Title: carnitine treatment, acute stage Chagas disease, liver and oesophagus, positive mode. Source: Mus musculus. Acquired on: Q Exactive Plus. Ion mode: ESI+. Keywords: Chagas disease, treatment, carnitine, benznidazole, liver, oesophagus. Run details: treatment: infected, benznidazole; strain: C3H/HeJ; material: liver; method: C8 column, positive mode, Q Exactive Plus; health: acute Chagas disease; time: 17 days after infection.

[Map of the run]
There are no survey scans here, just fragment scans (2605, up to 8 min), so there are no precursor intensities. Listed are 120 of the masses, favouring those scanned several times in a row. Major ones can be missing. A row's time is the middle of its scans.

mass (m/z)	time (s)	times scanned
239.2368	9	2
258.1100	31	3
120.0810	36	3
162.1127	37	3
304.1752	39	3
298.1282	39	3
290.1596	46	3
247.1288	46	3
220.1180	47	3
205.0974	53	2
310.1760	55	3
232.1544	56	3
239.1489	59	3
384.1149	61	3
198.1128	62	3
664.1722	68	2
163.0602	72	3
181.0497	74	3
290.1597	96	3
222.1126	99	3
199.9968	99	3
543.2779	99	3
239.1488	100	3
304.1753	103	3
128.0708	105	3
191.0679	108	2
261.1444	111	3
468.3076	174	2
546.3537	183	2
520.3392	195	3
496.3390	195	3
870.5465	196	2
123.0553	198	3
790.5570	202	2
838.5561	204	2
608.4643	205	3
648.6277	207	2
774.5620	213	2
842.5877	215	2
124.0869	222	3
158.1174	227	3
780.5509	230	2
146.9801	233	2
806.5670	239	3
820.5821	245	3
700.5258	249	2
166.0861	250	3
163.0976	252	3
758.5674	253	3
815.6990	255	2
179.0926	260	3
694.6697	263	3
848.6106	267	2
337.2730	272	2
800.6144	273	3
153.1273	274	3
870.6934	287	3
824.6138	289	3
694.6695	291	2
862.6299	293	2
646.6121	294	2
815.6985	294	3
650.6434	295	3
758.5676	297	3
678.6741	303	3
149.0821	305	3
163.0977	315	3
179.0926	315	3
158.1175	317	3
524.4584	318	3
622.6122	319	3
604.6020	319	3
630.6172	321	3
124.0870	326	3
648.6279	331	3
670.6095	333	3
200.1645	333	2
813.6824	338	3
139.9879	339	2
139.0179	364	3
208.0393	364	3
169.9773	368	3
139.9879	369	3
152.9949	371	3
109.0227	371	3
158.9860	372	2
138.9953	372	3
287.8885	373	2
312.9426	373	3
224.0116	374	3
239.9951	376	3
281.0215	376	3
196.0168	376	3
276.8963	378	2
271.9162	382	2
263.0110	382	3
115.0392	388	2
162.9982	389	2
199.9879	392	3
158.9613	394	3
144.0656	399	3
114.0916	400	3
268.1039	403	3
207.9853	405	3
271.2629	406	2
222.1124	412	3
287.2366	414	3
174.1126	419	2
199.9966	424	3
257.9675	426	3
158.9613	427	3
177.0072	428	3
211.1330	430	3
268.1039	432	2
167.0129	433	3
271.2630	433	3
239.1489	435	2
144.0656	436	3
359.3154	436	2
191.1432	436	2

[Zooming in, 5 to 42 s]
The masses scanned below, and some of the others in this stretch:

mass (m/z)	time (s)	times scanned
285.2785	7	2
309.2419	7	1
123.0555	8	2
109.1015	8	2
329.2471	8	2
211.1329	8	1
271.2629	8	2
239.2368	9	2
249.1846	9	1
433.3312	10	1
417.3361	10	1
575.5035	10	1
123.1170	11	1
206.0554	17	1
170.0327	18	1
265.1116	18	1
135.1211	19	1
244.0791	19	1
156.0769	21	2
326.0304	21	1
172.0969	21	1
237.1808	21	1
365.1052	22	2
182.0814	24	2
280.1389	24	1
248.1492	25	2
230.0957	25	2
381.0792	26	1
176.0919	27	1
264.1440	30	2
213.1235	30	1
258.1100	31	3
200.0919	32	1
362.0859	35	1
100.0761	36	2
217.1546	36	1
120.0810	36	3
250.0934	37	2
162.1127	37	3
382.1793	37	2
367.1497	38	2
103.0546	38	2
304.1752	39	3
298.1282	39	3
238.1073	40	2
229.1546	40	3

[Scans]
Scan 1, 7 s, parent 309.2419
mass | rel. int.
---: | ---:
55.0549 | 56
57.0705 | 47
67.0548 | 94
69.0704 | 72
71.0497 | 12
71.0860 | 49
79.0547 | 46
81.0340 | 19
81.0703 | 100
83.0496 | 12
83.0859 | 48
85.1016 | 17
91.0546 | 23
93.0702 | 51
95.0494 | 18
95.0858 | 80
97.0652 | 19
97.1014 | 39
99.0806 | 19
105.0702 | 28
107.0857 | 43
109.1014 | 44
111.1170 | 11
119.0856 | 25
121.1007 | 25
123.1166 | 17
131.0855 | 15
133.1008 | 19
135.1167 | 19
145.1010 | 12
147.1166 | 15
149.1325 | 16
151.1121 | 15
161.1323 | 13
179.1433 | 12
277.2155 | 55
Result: Fragment formulas: 95.0858 C7H11+, 81.0703 C6H9+, 69.0704 C5H9+, 67.0548 C5H7+. The ion is C19H33O3+. (p = 1.00) Class: Fatty Acyls.

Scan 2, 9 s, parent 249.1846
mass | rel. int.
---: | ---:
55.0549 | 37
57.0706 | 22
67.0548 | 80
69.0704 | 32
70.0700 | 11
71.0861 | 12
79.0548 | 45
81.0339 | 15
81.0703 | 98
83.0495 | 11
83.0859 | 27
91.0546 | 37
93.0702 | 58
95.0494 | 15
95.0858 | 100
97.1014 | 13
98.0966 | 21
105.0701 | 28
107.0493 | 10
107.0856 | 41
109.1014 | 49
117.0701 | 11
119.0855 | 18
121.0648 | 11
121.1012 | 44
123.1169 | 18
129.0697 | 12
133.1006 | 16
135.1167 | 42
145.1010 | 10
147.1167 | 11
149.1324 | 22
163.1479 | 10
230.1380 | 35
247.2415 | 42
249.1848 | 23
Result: Fragments: 109.1014 C8H13+, 95.0858 C7H11+, 93.0702 C7H9+, 81.0703 C6H9+, 79.0548 C6H7+, 67.0548 C5H7+. The ion is C16H25O2+. (p = 1.00)

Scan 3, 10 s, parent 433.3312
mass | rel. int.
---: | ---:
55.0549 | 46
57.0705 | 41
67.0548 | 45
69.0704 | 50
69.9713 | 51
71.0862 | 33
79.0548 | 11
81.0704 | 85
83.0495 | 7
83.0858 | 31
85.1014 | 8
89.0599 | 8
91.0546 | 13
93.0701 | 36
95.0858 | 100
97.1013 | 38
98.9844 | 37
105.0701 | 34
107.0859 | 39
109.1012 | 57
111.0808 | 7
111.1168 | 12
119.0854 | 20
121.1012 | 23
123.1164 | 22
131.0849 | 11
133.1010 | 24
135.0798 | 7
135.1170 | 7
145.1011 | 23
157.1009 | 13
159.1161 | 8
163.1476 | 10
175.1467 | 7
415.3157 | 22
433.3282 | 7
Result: Assigned product ions: 95.0858 C7H11+, 81.0704 C6H9+. The ion is C27H45O4+. (p = 1.00) Class: Steroids and steroid derivatives.

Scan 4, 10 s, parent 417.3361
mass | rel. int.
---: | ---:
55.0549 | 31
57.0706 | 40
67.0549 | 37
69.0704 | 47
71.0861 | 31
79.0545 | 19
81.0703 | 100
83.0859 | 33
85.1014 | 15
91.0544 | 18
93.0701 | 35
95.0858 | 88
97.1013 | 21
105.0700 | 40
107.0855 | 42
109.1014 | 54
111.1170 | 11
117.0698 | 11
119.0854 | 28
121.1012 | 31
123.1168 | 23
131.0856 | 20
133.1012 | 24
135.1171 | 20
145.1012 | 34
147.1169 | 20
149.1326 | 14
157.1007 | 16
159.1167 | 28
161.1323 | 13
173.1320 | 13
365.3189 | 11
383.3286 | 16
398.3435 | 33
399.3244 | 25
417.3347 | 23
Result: Fragments: 109.1014 C8H13+, 95.0858 C7H11+, 81.0703 C6H9+. The ion is C27H45O3+. (p = 1.00)

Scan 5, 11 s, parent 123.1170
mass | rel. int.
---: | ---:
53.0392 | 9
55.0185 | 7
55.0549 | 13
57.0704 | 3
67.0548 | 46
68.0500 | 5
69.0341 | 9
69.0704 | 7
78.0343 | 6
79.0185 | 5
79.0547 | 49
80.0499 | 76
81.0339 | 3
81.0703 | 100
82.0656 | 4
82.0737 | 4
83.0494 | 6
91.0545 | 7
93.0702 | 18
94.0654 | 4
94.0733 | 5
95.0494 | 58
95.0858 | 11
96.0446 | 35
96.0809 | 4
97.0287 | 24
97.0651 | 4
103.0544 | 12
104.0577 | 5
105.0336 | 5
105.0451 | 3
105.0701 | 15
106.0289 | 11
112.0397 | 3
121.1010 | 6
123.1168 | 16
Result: Fragments: 95.0858 C7H11+, 93.0702 C7H9+, 81.0703 C6H9+, 79.0547 C6H7+, 67.0548 C5H7+, 55.0549 C4H7+. The ion is C9H15+. (p = 1.00)

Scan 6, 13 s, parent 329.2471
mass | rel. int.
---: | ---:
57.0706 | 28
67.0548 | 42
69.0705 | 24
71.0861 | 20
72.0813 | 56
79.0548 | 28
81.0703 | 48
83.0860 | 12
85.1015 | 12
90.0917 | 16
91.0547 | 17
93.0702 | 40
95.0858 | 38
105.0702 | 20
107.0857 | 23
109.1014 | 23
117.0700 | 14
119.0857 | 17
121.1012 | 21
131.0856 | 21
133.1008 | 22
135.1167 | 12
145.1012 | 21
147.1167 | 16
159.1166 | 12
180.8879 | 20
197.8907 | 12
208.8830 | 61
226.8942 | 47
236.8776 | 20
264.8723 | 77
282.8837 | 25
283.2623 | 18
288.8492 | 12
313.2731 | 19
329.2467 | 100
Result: Assigned product ions: 95.0858 C7H11+, 93.0702 C7H9+, 81.0703 C6H9+, 79.0548 C6H7+, 67.0548 C5H7+, 57.0706 C4H9+. The ion is C22H33O2+. (p = 0.98)

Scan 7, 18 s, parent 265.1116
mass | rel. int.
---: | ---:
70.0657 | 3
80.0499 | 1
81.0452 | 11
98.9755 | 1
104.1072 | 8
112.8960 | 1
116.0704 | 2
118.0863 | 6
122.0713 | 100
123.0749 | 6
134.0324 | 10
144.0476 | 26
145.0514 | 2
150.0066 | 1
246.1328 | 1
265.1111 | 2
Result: Assigned ions: 144.0476 C6H10NOS+, 122.0713 C6H8N3+. The ion is C12H17N4OS+. (p = 1.00) Class: Diazines.

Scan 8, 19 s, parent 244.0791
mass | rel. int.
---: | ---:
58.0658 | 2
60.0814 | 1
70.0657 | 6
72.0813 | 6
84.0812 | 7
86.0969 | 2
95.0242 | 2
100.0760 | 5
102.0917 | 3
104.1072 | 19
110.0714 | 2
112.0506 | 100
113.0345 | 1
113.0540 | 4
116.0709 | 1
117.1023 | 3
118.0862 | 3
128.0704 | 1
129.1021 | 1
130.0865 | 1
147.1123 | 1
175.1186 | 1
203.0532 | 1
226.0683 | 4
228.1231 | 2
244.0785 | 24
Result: Fragment formulas: 104.1072 C5H14NO+, 100.0760 C5H10NO+, 84.0812 C5H10N+, 72.0813 C4H10N+, 70.0657 C4H8N+. C8H15NNaO6+; most likely C8H15NO6 as [M+Na]+. No structure assigned. (p = 0.94). Class: Organooxygen compounds.
Candidates for C8H15NO6 [M+Na]+, with the chance of each: N-acetylglucosamine, CC(=O)NC1C(O)OC(CO)C(O)C1O (0.08); N-Acetyl-D-Mannosamine, CC(=O)NC(C=O)C(O)C(O)C(O)CO (0.07); other (0.85)

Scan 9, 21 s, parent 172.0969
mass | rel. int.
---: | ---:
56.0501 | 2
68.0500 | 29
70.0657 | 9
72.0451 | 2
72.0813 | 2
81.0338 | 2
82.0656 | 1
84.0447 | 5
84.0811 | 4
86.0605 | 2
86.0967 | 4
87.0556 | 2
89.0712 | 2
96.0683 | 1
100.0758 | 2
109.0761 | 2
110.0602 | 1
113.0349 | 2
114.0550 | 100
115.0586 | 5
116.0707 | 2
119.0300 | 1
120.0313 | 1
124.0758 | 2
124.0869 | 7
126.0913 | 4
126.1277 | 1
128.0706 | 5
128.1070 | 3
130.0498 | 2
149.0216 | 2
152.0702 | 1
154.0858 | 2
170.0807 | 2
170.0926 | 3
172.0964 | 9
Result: Assigned ions: 114.0550 C5H8NO2+, 68.0500 C4H6N+. C8H14NO3+; most likely C8H13NO3 as [M+H]+. No structure assigned. (p = 0.85).
Candidates for C8H13NO3 [M+H]+, with the chance of each: CC(=O)CC1CCC(C(=O)O)N1 (in silico) (0.12); other (0.88)

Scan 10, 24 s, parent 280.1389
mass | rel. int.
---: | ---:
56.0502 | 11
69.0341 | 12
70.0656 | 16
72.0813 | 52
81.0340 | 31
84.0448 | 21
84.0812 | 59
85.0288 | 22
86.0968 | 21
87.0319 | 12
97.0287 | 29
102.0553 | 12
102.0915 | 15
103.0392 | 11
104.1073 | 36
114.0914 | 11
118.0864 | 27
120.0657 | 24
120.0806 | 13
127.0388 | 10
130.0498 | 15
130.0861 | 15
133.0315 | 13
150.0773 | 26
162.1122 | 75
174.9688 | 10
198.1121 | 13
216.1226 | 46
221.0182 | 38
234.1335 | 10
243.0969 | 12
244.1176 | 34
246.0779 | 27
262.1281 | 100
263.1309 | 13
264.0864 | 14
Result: C11H22NO7+; most likely C11H21NO7 as [M+H]+. No structure assigned. (p = 0.97).
Candidates for C11H21NO7 [M+H]+, with the chance of each: N-(1-Deoxy-1-fructosyl)valine, CC(C)C(NCC1(O)OC(CO)C(O)C1O)C(=O)O (0.07); CC(C)C(N)C(=O)OCC(=O)C(O)C(O)C(O)CO (0.07); N-(1-deoxy-fructopyranos-1-yl)-valine betaine, CC(C)C(NCC1(O)OCC(O)C(O)C1O)C(=O)O (0.07); CC(C)C(NCC(=O)C(O)C(O)C(O)CO)C(=O)O (0.06); CC(C)C(N)C(=O)OCC1(O)OC(CO)C(O)C1O (0.03); other (0.70)

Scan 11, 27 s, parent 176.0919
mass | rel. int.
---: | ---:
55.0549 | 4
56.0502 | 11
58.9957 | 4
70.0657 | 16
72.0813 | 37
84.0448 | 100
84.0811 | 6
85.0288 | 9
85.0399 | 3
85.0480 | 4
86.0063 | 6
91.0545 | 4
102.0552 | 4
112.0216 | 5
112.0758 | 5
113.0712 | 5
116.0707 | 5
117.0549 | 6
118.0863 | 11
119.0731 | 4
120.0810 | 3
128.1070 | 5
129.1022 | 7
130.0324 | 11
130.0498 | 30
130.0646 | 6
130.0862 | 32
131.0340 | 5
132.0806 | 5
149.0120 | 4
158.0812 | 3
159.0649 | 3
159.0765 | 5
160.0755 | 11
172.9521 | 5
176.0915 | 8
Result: Fragments: 84.0448 C4H6NO+, 72.0813 C4H10N+. C7H14NO4+; most likely C7H13NO4 as [M+H]+. No structure assigned. (p = 0.95). Class: Carboxylic acids and derivatives.
Candidates for C7H13NO4 [M+H]+, with the chance of each: Poly(gamma-ethyl L-glutamate), CCOC(=O)CCC(N)C(=O)O (0.13); other (0.87)

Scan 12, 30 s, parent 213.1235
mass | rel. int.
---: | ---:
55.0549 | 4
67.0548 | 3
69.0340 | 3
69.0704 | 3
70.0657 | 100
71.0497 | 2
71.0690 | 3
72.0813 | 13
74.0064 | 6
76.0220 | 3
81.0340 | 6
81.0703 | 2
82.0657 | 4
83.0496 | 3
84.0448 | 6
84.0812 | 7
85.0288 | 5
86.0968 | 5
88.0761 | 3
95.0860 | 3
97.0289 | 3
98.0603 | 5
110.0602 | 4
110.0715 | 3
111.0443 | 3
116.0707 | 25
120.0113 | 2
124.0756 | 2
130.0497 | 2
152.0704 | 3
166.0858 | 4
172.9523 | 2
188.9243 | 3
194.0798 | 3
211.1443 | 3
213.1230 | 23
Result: Fragment formulas: 116.0707 C5H10NO2+, 72.0813 C4H10N+, 70.0657 C4H8N+. The ion is C10H17N2O3+. (p = 0.93) Class: Carboxylic acids and derivatives.

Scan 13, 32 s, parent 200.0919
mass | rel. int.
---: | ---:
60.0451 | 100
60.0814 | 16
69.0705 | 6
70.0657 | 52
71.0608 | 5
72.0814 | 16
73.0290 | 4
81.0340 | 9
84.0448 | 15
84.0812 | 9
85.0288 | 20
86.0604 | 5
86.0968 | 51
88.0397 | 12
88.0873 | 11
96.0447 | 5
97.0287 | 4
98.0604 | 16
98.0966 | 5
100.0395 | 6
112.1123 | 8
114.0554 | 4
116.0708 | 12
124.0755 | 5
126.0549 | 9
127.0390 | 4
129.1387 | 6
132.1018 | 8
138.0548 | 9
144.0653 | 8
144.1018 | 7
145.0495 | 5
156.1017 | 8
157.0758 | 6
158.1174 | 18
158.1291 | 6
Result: Peaks explained: 98.0604 C5H8NO+, 86.0968 C5H12N+, 85.0288 C4H5O2+, 72.0814 C4H10N+, 70.0657 C4H8N+, 60.0451 C2H6NO+. Best ion formula, uncertain: C9H14NO4+. (p = 0.53)

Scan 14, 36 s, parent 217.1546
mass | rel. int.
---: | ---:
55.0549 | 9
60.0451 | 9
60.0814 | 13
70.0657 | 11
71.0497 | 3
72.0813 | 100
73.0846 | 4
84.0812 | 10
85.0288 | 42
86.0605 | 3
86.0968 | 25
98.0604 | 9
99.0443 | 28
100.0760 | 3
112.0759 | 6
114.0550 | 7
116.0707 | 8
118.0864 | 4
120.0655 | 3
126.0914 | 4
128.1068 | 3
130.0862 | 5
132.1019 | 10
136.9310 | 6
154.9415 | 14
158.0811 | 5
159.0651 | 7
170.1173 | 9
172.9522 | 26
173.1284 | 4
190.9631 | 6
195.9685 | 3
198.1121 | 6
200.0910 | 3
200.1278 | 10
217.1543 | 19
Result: Assigned product ions: 85.0288 C4H5O2+, 72.0813 C4H10N+. The ion is C10H21N2O3+. (p = 0.97) Class: Carboxylic acids and derivatives.

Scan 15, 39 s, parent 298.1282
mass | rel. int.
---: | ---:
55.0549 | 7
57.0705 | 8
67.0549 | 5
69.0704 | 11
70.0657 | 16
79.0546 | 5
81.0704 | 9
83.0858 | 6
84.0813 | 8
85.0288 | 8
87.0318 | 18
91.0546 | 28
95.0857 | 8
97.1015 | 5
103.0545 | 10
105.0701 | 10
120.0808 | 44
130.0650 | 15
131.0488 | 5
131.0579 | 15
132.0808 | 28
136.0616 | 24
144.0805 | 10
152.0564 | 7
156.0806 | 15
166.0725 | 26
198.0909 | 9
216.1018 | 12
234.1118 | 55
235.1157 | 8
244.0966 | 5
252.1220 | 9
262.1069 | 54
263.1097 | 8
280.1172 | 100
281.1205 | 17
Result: Fragments: 280.1172 C14H18NO5+, 234.1118 C13H16NO3+. C14H20NO6+; most likely C14H19NO6 as [M+H]+. No structure assigned. (p = 0.93). Class: Carboxylic acids and derivatives.
Candidates for C14H19NO6 [M+H]+, with the chance of each: O=C(O)C(Cc1ccccc1)NCC1(O)OCC(O)C1O (0.24); O=C(O)C(Cc1ccccc1)NCC(=O)C(O)C(O)CO (0.19); other (0.57)

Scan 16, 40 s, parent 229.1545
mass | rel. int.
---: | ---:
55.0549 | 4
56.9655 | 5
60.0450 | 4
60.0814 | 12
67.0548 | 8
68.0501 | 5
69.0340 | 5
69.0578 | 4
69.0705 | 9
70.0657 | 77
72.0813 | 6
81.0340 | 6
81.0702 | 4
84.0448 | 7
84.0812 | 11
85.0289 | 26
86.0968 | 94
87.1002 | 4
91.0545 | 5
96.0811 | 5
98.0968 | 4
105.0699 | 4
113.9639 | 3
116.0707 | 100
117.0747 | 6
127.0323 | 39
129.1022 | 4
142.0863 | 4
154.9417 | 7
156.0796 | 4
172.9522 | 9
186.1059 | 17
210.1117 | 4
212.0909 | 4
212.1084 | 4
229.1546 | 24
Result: Peaks explained: 116.0707 C5H10NO2+, 86.0968 C5H12N+, 85.0289 C4H5O2+, 70.0657 C4H8N+. C11H21N2O3+; most likely C11H20N2O3 as [M+H]+. No structure assigned. (p = 0.95). Class: Carboxylic acids and derivatives.
Candidates for C11H20N2O3 [M+H]+, with the chance of each: H-Ile-Pro-OH, CCC(C)C(N)C(=O)N1CCCC1C(=O)O (0.14); Leucylproline, CC(C)CC(N)C(=O)N1CCCC1C(=O)O (0.09); other (0.77)

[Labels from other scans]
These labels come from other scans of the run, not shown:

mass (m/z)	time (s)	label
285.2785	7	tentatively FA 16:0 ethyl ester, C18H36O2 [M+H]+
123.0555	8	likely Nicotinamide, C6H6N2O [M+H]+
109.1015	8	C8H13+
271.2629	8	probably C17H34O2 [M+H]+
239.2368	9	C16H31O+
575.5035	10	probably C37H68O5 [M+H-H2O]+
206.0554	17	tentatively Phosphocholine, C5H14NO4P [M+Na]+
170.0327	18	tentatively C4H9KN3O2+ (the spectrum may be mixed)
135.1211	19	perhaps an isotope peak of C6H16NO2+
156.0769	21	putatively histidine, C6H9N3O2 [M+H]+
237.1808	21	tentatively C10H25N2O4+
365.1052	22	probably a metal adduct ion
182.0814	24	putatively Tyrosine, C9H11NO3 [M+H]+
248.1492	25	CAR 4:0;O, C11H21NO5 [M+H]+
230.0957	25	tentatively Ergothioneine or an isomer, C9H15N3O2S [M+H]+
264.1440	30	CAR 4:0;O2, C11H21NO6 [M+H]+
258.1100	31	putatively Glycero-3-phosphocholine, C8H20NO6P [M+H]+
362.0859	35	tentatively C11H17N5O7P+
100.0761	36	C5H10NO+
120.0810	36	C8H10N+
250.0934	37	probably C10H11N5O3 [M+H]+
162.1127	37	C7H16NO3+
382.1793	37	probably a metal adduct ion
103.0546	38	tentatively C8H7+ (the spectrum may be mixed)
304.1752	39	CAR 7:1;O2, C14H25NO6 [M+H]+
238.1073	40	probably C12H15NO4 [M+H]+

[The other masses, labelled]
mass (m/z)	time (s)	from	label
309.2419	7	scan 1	C19H33O3+
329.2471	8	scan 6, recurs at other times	C22H33O2+ (perhaps background, or a peak's tail)
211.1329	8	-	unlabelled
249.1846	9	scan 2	C16H25O2+
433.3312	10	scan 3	C27H45O4+
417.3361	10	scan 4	C27H45O3+
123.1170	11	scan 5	C9H15+
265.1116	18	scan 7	C12H17N4OS+
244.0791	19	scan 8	probably C8H15NO6 [M+Na]+
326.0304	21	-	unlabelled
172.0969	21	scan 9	probably C8H13NO3 [M+H]+
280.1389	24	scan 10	probably C11H21NO7 [M+H]+
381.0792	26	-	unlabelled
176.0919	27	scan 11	probably C7H13NO4 [M+H]+
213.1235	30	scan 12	C10H17N2O3+
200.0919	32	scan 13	tentatively C9H14NO4+
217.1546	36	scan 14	C10H21N2O3+
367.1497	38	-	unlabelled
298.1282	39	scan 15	probably C14H19NO6 [M+H]+
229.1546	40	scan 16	probably C11H20N2O3 [M+H]+